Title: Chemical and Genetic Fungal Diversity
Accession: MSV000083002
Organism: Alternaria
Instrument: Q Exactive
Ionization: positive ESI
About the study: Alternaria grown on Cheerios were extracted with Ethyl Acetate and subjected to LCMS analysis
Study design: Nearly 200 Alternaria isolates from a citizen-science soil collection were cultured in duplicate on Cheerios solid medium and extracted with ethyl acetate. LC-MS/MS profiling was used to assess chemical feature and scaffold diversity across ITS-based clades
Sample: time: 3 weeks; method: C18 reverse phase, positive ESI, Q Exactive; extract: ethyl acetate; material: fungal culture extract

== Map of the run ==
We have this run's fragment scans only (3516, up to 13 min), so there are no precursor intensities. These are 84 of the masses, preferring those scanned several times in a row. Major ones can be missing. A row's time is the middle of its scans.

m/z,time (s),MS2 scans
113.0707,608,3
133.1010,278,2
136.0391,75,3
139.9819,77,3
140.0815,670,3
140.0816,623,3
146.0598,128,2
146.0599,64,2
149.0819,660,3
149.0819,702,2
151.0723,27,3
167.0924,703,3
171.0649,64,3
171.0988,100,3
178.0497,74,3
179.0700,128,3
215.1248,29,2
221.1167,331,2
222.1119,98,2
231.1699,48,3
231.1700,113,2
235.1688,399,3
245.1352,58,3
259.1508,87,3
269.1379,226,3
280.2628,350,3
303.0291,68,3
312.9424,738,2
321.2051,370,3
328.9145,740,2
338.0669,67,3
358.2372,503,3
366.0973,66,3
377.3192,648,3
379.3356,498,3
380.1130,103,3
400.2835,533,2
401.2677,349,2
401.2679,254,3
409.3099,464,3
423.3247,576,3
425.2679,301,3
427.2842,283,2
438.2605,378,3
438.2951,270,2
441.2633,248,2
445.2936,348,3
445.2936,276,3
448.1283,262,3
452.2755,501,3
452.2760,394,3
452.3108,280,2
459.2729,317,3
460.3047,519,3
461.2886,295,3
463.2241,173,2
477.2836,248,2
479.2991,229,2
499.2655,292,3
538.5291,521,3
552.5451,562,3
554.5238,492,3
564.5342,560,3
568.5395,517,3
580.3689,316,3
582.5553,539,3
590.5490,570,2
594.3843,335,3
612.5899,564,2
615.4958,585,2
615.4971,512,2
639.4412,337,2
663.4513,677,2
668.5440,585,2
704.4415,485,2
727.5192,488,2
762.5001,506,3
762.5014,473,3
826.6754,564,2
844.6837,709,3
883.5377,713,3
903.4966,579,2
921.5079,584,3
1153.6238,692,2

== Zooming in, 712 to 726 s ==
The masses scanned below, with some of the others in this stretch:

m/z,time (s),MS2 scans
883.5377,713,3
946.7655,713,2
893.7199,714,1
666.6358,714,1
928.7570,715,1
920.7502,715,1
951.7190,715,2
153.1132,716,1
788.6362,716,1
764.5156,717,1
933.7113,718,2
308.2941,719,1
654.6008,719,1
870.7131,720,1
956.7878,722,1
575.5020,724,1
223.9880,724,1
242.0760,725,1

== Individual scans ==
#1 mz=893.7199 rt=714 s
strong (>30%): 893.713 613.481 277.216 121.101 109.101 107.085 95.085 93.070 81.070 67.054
Best ion formula, uncertain: C55H98NaO7+.
Assigned peaks:
- 893.713: C55H98NaO7+ precursor
- 277.216: C18H29O2+
- 109.101: C8H13+
- 107.085: C8H11+
- 95.085: C7H11+
- 93.070: C7H9+
- 81.070: C6H9+
- 67.054: C5H7+

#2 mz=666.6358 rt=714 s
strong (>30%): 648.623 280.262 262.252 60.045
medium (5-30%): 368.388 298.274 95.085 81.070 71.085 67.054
C42H84NO4+; most likely C42H83NO4 as [M+H]+. No structure assigned. (p = 0.97).
Assigned peaks:
- 368.388: C24H50NO+
- 298.274: C18H36NO2+
- 280.262: C18H34NO+
- 262.252: C18H32N+
- 95.085: C7H11+
- 81.070: C6H9+
- 71.085: C5H11+
- 67.054: C5H7+
- 60.045: C2H6NO+

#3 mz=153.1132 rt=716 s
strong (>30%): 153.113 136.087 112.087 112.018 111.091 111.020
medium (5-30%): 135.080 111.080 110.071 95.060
Ion formula C7H13N4+; adduct and structure open. (p = 0.97).
Assigned peaks:
- 153.113: C7H13N4+ precursor
- 136.087: C7H10N3+ (loss of NH3)
- 112.087: C5H10N3+ (loss of C2H3N)
- 111.091: C6H11N2+ (loss of CH2N2)
- 110.071: C5H8N3+ (loss of C2H5N)
- 95.060: C5H7N2+ (loss of C2H6N2)

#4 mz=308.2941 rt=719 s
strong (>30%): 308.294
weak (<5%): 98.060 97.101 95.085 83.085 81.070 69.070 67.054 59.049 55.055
Ion formula C20H38NO+; adduct and structure open. Possibly formed in the source. (p = 0.99).
Assigned peaks:
- 308.294: C20H38NO+ precursor
- 98.060: C5H8NO+
- 97.101: C7H13+
- 95.085: C7H11+
- 83.085: C6H11+
- 81.070: C6H9+
- 69.070: C5H9+
- 67.054: C5H7+
- 59.049: C3H7O+
- 55.055: C4H7+

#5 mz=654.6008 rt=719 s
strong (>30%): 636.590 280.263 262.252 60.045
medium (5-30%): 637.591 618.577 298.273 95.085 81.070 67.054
C40H80NO5+; most likely C40H79NO5 as [M+H]+. No structure assigned. (p = 0.99). Likely class: Sphingolipids.
Assigned peaks:
- 636.590: C40H78NO4+ (loss of H2O)
- 298.273: C18H36NO2+
- 280.263: C18H34NO+
- 262.252: C18H32N+
- 95.085: C7H11+
- 81.070: C6H9+
- 67.054: C5H7+
- 60.045: C2H6NO+

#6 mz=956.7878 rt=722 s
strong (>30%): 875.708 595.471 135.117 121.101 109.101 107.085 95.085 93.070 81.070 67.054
Ion formula C57H107NNaO8+; adduct and structure open. Another ion of the same compound would help confirm this. (p = 0.95).
Assigned peaks:
- 595.471: C37H64NaO4+
- 135.117: C10H15+
- 109.101: C8H13+
- 107.085: C8H11+
- 95.085: C7H11+
- 93.070: C7H9+
- 81.070: C6H9+
- 67.054: C5H7+

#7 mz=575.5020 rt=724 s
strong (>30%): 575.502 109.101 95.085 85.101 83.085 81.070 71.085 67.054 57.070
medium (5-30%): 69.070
C37H67O4+; most likely C37H68O5 as [M+H-H2O]+. No structure assigned. (p = 0.95).
Assigned peaks:
- 575.502: C37H67O4+ precursor
- 109.101: C8H13+
- 95.085: C7H11+
- 85.101: C6H13+
- 83.085: C6H11+
- 81.070: C6H9+
- 71.085: C5H11+
- 69.070: C5H9+
- 67.054: C5H7+
- 57.070: C4H9+

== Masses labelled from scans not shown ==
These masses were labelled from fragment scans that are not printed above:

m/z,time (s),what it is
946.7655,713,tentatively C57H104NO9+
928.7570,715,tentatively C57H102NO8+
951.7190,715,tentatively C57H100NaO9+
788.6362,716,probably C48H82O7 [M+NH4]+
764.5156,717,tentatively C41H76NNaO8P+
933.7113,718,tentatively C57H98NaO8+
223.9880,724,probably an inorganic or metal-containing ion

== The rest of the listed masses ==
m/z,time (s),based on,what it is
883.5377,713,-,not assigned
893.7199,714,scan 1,tentatively C55H98NaO7+
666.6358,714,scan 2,probably C42H83NO4 [M+H]+
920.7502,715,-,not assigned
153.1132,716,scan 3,C7H13N4+
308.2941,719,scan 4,C20H38NO+
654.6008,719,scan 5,probably C40H79NO5 [M+H]+
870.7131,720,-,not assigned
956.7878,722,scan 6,probably C57H107NNaO8+
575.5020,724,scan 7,probably C37H68O5 [M+H-H2O]+
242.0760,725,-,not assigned